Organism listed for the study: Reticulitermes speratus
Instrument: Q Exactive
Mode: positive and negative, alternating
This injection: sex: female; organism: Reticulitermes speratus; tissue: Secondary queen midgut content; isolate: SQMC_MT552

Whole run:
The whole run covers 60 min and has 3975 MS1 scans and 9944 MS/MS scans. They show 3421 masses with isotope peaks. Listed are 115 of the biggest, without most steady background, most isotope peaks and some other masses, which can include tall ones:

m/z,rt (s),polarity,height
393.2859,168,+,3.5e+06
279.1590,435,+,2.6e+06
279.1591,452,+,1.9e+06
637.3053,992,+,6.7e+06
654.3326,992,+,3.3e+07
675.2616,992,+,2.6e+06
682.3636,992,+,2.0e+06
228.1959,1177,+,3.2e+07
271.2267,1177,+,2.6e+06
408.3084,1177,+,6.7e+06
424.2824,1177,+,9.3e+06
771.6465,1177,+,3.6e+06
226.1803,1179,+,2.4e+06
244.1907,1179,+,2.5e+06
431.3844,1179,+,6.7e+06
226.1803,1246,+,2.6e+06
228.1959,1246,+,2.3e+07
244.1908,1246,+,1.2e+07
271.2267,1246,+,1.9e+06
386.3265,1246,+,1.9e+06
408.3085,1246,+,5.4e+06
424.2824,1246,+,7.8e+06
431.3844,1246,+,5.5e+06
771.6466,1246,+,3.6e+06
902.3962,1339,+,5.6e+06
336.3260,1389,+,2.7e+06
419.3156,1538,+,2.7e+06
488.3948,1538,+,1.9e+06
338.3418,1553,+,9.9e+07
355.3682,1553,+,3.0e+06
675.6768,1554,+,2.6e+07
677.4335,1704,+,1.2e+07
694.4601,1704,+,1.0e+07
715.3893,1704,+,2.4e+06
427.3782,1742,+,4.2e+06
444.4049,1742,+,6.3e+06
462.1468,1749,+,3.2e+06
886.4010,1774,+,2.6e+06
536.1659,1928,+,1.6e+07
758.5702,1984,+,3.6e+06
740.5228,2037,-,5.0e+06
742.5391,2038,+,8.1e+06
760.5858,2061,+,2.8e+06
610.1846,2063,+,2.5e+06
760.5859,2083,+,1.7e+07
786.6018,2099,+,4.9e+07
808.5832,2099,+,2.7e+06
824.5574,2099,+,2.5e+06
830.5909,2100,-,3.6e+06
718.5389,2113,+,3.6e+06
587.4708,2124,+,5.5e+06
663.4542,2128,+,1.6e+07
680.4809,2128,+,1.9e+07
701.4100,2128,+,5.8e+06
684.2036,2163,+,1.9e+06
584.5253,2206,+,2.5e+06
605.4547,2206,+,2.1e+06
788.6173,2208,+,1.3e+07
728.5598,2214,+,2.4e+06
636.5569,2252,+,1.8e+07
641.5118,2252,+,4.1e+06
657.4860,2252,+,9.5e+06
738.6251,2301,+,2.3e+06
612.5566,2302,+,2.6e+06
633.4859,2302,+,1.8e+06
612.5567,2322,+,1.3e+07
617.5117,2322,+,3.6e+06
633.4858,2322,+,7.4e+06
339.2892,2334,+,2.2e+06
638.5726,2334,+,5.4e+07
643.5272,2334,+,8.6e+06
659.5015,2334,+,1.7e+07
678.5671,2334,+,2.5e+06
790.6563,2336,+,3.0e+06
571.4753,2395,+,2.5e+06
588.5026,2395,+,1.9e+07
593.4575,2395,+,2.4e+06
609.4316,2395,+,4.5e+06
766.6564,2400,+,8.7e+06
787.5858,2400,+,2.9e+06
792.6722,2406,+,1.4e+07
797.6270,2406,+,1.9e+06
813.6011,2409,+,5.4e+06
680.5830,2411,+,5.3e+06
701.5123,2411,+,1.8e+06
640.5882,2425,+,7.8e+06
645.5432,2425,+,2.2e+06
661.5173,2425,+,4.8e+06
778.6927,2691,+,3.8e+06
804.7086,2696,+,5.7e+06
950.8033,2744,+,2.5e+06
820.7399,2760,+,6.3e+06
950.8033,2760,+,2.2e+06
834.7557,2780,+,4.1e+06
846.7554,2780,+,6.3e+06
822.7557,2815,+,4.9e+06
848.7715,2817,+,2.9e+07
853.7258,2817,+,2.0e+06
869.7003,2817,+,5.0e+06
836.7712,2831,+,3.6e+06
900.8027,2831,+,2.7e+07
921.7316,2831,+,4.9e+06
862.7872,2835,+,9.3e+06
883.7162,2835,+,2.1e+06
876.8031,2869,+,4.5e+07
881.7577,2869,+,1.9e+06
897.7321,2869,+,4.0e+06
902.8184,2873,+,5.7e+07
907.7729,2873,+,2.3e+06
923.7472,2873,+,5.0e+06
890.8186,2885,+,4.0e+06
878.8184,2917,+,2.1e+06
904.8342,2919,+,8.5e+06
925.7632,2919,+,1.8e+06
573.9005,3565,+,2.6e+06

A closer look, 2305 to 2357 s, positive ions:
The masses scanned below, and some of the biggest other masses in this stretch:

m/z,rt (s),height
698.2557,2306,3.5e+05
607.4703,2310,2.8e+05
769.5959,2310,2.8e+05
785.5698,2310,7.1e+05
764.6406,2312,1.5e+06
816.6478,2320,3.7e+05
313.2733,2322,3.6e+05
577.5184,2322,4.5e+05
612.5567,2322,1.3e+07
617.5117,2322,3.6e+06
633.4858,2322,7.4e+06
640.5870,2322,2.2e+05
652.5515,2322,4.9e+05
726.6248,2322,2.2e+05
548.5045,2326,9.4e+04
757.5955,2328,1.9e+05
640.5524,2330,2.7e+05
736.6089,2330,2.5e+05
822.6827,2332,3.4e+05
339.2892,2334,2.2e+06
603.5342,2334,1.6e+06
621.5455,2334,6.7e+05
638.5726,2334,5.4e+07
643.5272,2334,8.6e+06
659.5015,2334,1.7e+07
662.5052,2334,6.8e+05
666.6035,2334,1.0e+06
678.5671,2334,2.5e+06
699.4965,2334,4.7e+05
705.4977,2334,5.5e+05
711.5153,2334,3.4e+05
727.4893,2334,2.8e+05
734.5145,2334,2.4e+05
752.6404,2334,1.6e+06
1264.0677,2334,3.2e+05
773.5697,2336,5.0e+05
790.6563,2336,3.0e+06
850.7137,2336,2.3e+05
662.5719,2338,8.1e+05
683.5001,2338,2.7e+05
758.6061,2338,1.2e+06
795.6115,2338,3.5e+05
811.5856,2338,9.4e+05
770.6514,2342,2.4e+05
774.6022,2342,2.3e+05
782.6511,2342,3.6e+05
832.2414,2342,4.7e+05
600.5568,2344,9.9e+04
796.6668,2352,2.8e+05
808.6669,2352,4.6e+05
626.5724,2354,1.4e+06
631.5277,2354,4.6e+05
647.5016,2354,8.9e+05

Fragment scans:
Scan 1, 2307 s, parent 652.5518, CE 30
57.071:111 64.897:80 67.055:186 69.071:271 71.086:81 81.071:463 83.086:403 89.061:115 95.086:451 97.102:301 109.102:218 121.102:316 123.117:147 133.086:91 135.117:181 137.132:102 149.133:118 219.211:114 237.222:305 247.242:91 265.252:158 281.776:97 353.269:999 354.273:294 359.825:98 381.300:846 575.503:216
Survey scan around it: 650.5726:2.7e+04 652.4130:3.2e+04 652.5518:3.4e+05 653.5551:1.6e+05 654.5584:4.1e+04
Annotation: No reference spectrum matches. No confident formula.

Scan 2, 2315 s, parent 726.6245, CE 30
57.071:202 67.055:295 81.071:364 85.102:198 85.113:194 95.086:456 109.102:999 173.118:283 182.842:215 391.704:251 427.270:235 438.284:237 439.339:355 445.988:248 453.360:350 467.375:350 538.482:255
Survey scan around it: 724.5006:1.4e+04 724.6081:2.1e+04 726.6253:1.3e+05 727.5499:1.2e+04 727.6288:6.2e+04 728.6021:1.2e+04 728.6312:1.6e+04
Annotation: Ion formula probably C43H84NO7+. (p = 0.54).
Peak formulas, by exact mass: 467.375 C28H51O5+; 173.118 C9H17O3+; 109.102 C8H13+; 95.086 C7H11+; 85.102 C6H13+; 81.071 C6H9+; 67.055 C5H7+; 57.071 C4H9+

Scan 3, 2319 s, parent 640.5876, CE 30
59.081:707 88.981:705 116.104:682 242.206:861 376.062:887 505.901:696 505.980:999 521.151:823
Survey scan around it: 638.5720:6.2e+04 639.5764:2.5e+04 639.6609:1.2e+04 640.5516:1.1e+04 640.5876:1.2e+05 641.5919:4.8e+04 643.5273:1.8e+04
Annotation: Ion formula probably C39H78NO5+. Some main peaks are unassigned, so the spectrum may be mixed.

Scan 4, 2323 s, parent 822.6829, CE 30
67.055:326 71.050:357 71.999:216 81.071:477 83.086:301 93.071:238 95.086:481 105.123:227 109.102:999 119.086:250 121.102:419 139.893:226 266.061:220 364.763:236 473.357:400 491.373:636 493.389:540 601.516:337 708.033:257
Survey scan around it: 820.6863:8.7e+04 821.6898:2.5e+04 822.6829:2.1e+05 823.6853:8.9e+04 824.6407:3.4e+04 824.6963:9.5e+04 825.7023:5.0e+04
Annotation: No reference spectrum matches. No confident formula.

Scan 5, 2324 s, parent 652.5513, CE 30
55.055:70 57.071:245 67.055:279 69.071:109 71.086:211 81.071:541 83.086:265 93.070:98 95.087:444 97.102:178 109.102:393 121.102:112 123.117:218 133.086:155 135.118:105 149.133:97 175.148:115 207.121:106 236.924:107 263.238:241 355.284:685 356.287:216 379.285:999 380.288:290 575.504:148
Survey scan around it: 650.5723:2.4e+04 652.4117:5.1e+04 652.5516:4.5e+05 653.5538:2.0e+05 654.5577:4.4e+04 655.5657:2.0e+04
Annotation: Ion formula probably C39H74NO6+.
Peak formulas, by exact mass: 575.504 C37H67O4+ (C2H7NO2 lost); 379.285 C23H39O4+; 355.284 C21H39O4+; 263.238 C18H31O+; 175.148 C13H19+; 149.133 C11H17+; 135.118 C10H15+; 123.117 C9H15+; 121.102 C9H13+; 109.102 C8H13+; 97.102 C7H13+; 95.087 C7H11+; 93.070 C7H9+; 83.086 C6H11+; 81.071 C6H9+; 71.086 C5H11+; 69.071 C5H9+; 67.055 C5H7+; 57.071 C4H9+; 55.055 C4H7+

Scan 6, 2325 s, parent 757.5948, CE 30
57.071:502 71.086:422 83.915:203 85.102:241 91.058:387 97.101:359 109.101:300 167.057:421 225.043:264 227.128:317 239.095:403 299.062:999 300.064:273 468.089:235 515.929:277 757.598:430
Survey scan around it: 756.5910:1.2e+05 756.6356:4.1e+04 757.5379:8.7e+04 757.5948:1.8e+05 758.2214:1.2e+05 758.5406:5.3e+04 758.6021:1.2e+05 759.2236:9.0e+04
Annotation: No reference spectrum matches. No confident formula. The spectrum may be mixed.

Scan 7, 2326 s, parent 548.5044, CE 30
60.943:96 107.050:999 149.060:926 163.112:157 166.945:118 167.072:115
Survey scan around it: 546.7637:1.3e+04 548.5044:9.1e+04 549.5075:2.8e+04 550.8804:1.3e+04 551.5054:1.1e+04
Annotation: Likely Irganox 1076, CCCCCCCCCCCCCCCCCCOC(=O)CCc1cc(C(C)(C)C)c(O)c(C(C)(C)C)c1 or a close isomer (C35H62O3, [M+NH4]+). (p = 0.81). Class: Fatty Acyls.
Peak formulas, by exact mass: 167.072 C9H11O3+; 163.112 C11H15O+; 149.060 C9H9O2+; 107.050 C7H7O+

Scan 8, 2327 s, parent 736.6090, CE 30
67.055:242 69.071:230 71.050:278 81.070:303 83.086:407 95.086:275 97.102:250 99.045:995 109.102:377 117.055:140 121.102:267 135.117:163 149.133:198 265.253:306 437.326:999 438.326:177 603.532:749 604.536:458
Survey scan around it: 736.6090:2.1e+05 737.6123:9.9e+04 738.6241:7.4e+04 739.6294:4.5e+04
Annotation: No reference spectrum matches. No confident formula.

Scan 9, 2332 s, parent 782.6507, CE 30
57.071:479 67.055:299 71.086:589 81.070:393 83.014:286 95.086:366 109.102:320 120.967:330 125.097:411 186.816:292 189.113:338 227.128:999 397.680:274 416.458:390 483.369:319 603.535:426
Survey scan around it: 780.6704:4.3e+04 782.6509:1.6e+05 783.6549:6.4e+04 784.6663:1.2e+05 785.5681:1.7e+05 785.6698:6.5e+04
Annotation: Ion formula probably C46H88NO8+.
Peak formulas, by exact mass: 603.535 C39H71O4+; 483.369 C28H51O6+; 227.128 C12H19O4+; 189.113 C9H17O4+; 125.097 C8H13O+; 109.102 C8H13+; 95.086 C7H11+; 83.014 C4H3O2+; 81.070 C6H9+; 71.086 C5H11+; 67.055 C5H7+; 57.071 C4H9+

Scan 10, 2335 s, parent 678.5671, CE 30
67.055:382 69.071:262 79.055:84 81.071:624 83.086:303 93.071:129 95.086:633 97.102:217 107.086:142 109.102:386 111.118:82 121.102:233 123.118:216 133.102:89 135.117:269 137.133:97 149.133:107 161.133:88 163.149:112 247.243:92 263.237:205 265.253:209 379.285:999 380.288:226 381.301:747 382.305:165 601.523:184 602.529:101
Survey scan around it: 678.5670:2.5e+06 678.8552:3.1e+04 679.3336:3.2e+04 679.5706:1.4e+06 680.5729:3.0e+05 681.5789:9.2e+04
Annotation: Ion formula probably C41H76NO6+.
Peak formulas, by exact mass: 602.529 C39H70O4+•; 381.301 C23H41O4+; 379.285 C23H39O4+; 265.253 C18H33O+; 263.237 C18H31O+; 247.243 C18H31+; 163.149 C12H19+; 161.133 C12H17+; 149.133 C11H17+; 137.133 C10H17+; 135.117 C10H15+; 133.102 C10H13+; 123.118 C9H15+; 121.102 C9H13+; 111.118 C8H15+; 109.102 C8H13+; 107.086 C8H11+; 97.102 C7H13+; 95.086 C7H11+; 93.071 C7H9+; 83.086 C6H11+; 81.071 C6H9+; 79.055 C6H7+; 69.071 C5H9+; 67.055 C5H7+

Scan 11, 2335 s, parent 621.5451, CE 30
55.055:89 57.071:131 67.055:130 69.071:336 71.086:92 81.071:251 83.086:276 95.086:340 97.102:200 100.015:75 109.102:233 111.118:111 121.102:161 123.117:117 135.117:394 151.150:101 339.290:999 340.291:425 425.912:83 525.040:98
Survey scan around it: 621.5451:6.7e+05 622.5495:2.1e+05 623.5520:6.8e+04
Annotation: Ion formula probably C39H73O5+.
Peak formulas, by exact mass: 339.290 C21H39O3+; 135.117 C10H15+; 123.117 C9H15+; 121.102 C9H13+; 111.118 C8H15+; 109.102 C8H13+; 97.102 C7H13+; 95.086 C7H11+; 83.086 C6H11+; 81.071 C6H9+; 71.086 C5H11+; 69.071 C5H9+; 67.055 C5H7+; 57.071 C4H9+; 55.055 C4H7+

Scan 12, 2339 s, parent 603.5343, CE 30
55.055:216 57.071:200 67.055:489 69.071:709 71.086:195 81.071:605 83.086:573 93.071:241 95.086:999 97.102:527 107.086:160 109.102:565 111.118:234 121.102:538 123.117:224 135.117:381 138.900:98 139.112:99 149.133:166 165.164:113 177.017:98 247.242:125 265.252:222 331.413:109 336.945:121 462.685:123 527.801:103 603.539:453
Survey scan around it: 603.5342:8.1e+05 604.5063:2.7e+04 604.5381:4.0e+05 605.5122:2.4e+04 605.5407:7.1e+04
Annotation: Likely formula C39H72O5 ([M+H-H2O]+, ion C39H71O4+). (p = 0.93). Class: Glycerolipids.
Peak formulas, by exact mass: 603.539 C39H71O4+ precursor; 247.242 C18H31+; 165.164 C12H21+; 149.133 C11H17+; 139.112 C9H15O+; 135.117 C10H15+; 123.117 C9H15+; 121.102 C9H13+; 111.118 C8H15+; 109.102 C8H13+; 107.086 C8H11+; 97.102 C7H13+; 95.086 C7H11+; 93.071 C7H9+; 83.086 C6H11+; 81.071 C6H9+; 71.086 C5H11+; 69.071 C5H9+; 67.055 C5H7+; 57.071 C4H9+; 55.055 C4H7+

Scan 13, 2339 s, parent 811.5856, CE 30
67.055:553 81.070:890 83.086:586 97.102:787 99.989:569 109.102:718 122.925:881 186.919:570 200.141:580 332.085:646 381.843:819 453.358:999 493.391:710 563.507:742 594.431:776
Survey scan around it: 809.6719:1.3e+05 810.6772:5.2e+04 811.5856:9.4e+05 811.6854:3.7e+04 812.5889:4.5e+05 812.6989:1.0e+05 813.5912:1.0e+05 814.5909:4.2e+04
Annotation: Ion formula probably C48H84KO7+.
Peak formulas, by exact mass: 493.391 C30H53O5+; 453.358 C27H49O5+; 109.102 C8H13+; 97.102 C7H13+; 83.086 C6H11+; 81.070 C6H9+; 67.055 C5H7+

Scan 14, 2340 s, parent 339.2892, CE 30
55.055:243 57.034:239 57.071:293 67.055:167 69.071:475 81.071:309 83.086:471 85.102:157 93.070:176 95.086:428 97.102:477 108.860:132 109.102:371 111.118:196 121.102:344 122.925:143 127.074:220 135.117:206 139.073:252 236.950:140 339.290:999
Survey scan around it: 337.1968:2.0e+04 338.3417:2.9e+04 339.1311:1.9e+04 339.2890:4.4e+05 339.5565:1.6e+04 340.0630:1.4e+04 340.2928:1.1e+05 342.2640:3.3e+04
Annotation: The ion is C21H39O3+. (p = 1.00). Class: Glycerolipids. Possibly formed in the source.
Peak formulas, by exact mass: 339.290 C21H39O3+ precursor; 135.117 C10H15+; 121.102 C9H13+; 111.118 C8H15+; 109.102 C8H13+; 97.102 C7H13+; 95.086 C7H11+; 93.070 C7H9+; 85.102 C6H13+; 83.086 C6H11+; 81.071 C6H9+; 69.071 C5H9+; 67.055 C5H7+; 57.071 C4H9+; 57.034 C3H5O+; 55.055 C4H7+

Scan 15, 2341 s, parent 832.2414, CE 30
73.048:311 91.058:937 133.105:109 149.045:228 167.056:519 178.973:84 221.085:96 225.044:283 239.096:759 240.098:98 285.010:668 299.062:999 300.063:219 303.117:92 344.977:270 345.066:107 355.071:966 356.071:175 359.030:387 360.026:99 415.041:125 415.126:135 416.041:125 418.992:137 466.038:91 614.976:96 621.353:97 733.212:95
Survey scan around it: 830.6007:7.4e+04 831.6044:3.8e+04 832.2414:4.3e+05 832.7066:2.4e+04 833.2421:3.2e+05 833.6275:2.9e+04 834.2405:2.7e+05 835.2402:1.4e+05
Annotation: Reads as siloxane background ion. (p = 0.95)

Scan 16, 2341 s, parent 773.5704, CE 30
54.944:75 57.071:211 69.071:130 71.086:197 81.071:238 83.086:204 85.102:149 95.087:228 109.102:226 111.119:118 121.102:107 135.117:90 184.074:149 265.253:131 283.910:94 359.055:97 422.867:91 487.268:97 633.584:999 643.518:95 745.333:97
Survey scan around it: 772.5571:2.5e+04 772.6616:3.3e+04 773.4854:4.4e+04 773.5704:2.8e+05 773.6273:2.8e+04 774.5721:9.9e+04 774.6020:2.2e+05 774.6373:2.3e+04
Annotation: Ion formula probably C45H82KO7+.
Peak formulas, by exact mass: 633.584 C41H77O4+; 265.253 C18H33O+; 135.117 C10H15+; 121.102 C9H13+; 109.102 C8H13+; 95.087 C7H11+; 85.102 C6H13+; 83.086 C6H11+; 81.071 C6H9+; 71.086 C5H11+; 69.071 C5H9+; 57.071 C4H9+

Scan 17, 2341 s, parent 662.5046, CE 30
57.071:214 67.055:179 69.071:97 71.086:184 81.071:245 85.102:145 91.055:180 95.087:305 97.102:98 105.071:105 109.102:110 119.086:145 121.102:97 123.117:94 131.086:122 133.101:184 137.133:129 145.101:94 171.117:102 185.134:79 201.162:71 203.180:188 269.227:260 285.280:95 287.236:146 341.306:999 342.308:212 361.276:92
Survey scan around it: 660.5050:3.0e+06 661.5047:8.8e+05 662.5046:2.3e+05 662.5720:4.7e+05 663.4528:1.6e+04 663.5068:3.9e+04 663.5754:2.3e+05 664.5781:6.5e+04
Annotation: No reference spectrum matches. No confident formula. The spectrum may be mixed.

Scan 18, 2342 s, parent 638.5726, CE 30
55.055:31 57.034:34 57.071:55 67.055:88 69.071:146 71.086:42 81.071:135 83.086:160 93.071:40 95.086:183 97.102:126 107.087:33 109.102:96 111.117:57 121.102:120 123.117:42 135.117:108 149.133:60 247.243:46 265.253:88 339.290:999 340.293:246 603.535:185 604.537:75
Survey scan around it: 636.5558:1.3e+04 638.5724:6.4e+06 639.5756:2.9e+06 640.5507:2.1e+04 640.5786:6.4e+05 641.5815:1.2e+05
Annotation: Comes out with scan 12, and the two masses fit one molecule, C39H72O5, as [M+H-H2O]+ there and [M+NH4]+ here. The fragments point to diacylglycerol: DG 18:1_18:1, C39H72O5, [M+NH4]+. Chain lengths come from the fragments; sn-positions and double-bond positions are open.
Peak formulas, by exact mass: 603.535 C39H71O4+ (H2O + NH3 lost); 339.290 C21H39O3+; 265.253 C18H33O+; 247.243 C18H31+; 149.133 C11H17+; 135.117 C10H15+; 123.117 C9H15+; 121.102 C9H13+; 111.117 C8H15+; 109.102 C8H13+; 97.102 C7H13+; 95.086 C7H11+; 83.086 C6H11+; 81.071 C6H9+; 71.086 C5H11+; 69.071 C5H9+; 67.055 C5H7+; 57.071 C4H9+

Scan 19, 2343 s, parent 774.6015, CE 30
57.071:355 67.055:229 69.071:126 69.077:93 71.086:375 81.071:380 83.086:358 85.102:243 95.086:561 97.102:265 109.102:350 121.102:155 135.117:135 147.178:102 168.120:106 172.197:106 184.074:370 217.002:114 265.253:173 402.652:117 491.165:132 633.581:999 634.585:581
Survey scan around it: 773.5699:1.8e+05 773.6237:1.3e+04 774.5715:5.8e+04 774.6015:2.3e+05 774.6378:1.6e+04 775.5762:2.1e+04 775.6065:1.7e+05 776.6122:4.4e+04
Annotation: The ion is C43H85NO8P+. (p = 0.90). Class: Glycerophospholipids.
Peak formulas, by exact mass: 265.253 C18H33O+; 184.074 C5H15NO4P+; 135.117 C10H15+; 121.102 C9H13+; 109.102 C8H13+; 97.102 C7H13+; 95.086 C7H11+; 85.102 C6H13+; 83.086 C6H11+; 81.071 C6H9+; 71.086 C5H11+; 69.071 C5H9+; 67.055 C5H7+; 57.071 C4H9+

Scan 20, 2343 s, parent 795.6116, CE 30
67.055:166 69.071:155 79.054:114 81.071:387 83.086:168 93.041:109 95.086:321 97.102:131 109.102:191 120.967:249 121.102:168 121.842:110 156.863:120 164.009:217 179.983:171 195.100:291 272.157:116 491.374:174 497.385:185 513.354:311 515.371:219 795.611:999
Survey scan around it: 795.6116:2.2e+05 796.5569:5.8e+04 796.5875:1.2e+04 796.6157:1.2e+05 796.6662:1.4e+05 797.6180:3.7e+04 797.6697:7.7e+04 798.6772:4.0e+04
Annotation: Comes out with scan 13, and the two masses fit one molecule, C48H84O7, as [M+K]+ there and [M+Na]+ here. That would make the ion C48H84NaO7+.
Peak formulas, by exact mass: 795.611 C48H84NaO7+ precursor; 497.385 C29H53O6+; 491.374 C30H51O5+; 272.157 C21H20+•; 195.100 C9H16NaO3+; 164.009 C6H5NaO4+•; 121.102 C9H13+; 109.102 C8H13+; 97.102 C7H13+; 95.086 C7H11+; 83.086 C6H11+; 81.071 C6H9+; 79.054 C6H7+; 69.071 C5H9+; 67.055 C5H7+

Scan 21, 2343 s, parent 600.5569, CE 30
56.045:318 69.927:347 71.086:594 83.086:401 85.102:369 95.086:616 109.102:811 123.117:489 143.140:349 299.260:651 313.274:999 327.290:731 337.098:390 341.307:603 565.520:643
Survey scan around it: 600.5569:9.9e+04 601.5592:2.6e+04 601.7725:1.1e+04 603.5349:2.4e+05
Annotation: Level 3: DG 33:0 | C36H70O5 | [M+NH4]+. Sum composition; the individual chains are not resolved.
Peak formulas, by exact mass: 565.520 C36H69O4+ (H2O + NH3 lost); 327.290 C20H39O3+; 313.274 C19H37O3+; 299.260 C18H35O3+; 123.117 C9H15+; 109.102 C8H13+; 95.086 C7H11+; 85.102 C6H13+; 83.086 C6H11+; 71.086 C5H11+

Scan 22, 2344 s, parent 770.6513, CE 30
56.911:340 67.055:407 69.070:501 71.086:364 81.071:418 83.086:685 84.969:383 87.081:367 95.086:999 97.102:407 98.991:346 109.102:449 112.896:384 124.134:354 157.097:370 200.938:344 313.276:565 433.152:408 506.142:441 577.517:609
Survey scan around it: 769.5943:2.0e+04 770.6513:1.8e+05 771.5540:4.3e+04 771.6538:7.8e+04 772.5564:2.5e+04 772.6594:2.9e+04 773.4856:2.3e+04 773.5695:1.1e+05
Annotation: Ion formula probably C45H88NO8+. Another ion of the same compound would help confirm this. (p = 0.57).
Peak formulas, by exact mass: 109.102 C8H13+; 97.102 C7H13+; 95.086 C7H11+; 87.081 C5H11O+; 83.086 C6H11+; 81.071 C6H9+; 71.086 C5H11+; 69.070 C5H9+; 67.055 C5H7+

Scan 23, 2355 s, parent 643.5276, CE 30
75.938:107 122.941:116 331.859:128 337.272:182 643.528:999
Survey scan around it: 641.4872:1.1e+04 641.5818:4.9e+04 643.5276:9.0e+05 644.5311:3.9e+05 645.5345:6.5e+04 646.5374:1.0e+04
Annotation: This mass peaks at the same time as that of scan 18, and the two masses fit one molecule, C39H72O5, as [M+NH4]+ there and [M+Na]+ here. Going by this scan only: Reads as inorganic or metal-containing ion. (p = 0.65)

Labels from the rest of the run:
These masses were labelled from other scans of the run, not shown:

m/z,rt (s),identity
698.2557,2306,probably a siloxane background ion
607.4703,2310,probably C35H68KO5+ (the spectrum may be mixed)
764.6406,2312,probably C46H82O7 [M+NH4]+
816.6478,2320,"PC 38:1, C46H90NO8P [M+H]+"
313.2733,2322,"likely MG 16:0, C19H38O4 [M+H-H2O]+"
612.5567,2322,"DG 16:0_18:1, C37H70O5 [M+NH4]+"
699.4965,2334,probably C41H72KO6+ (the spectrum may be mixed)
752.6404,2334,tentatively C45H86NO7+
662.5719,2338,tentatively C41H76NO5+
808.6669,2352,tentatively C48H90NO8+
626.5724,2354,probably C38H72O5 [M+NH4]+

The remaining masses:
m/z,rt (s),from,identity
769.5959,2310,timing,probably [M+Na]+ of the molecule that gives 764.6406 (C46H82O7)
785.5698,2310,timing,probably [M+K]+ of the molecule that gives 764.6406 (C46H82O7)
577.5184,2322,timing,probably [M+H-H2O]+ of the molecule that gives 612.5567 (DG 16:0_18:1)
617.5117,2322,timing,probably [M+Na]+ of the molecule that gives 612.5567 (DG 16:0_18:1)
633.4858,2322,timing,probably [M+K]+ of the molecule that gives 612.5567 (DG 16:0_18:1)
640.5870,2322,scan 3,tentatively C39H78NO5+ (the spectrum may be mixed)
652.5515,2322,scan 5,tentatively C39H74NO6+
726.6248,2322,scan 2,tentatively C43H84NO7+
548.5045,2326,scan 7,"likely Irganox 1076 or an isomer, C35H62O3 [M+NH4]+, usually a lab contaminant"
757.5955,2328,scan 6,unassigned
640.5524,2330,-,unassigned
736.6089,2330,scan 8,unassigned
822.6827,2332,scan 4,unassigned
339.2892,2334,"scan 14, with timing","C21H39O3+, probably an in-source fragment of the molecule that gives 638.5726 (DG 18:1_18:1)"
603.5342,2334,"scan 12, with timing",probably [M+H-H2O]+ of the molecule that gives 638.5726 (DG 18:1_18:1)
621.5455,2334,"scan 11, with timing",probably [M+H]+ of the molecule that gives 638.5726 (DG 18:1_18:1)
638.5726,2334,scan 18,"DG 18:1_18:1, C39H72O5 [M+NH4]+"
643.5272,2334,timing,probably [M+Na]+ of the molecule that gives 638.5726 (DG 18:1_18:1)
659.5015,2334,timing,probably [M+K]+ of the molecule that gives 638.5726 (DG 18:1_18:1)
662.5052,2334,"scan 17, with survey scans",probably an isotope peak of 659.5015
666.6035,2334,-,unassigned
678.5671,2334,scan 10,tentatively C41H76NO6+
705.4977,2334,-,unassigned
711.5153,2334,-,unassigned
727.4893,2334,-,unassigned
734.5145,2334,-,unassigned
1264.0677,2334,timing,probably [2M+Na]+ of the molecule that gives 638.5726 (DG 18:1_18:1)
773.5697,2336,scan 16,tentatively C45H82KO7+
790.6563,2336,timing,probably [M+NH4]+ of the molecule that gives 811.5856 (tentatively C48H84O7)
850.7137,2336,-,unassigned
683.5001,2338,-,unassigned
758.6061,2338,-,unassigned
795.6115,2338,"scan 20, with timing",probably [M+Na]+ of the molecule that gives 811.5856 (tentatively C48H84O7)
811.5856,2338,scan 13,"tentatively C48H84KO7+, which with 795.6115 and 790.6563 fits [M+K]+ of C48H84O7"
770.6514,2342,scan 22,tentatively C45H88NO8+
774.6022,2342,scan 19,C43H85NO8P+
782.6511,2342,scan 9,tentatively C46H88NO8+
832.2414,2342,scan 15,probably a siloxane background ion
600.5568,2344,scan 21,"DG 33:0, C36H70O5 [M+NH4]+"
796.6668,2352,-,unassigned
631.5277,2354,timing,probably [M+Na]+ of the molecule that gives 626.5724 (C38H72O5)
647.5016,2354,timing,probably [M+K]+ of the molecule that gives 626.5724 (C38H72O5)

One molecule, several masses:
- At 2312 s, 3 masses probably come from one molecule, C46H82O7: 764.6406 [M+NH4]+, 769.5959 [M+Na]+ and 785.5698 [M+K]+.
- At 2322 s, 4 masses probably come from one molecule, DG 16:0_18:1 (C37H70O5): 612.5567 [M+NH4]+, 617.5117 [M+Na]+, 633.4858 [M+K]+ and 577.5184 [M+H-H2O]+.
- At 2334 s, 7 masses probably come from one molecule, DG 18:1_18:1 (C39H72O5): 638.5726 [M+NH4]+, 621.5455 [M+H]+, 643.5272 [M+Na]+, 659.5015 [M+K]+, 603.5342 [M+H-H2O]+, 1264.0677 [2M+Na]+ and 339.2892 fragment.
- At 2338 s, 3 masses probably come from one molecule, C48H84O7: 811.5856 [M+K]+, 795.6115 [M+Na]+ and 790.6563 [M+NH4]+.
- At 2354 s, 3 masses probably come from one molecule, C38H72O5: 626.5724 [M+NH4]+, 631.5277 [M+Na]+ and 647.5016 [M+K]+.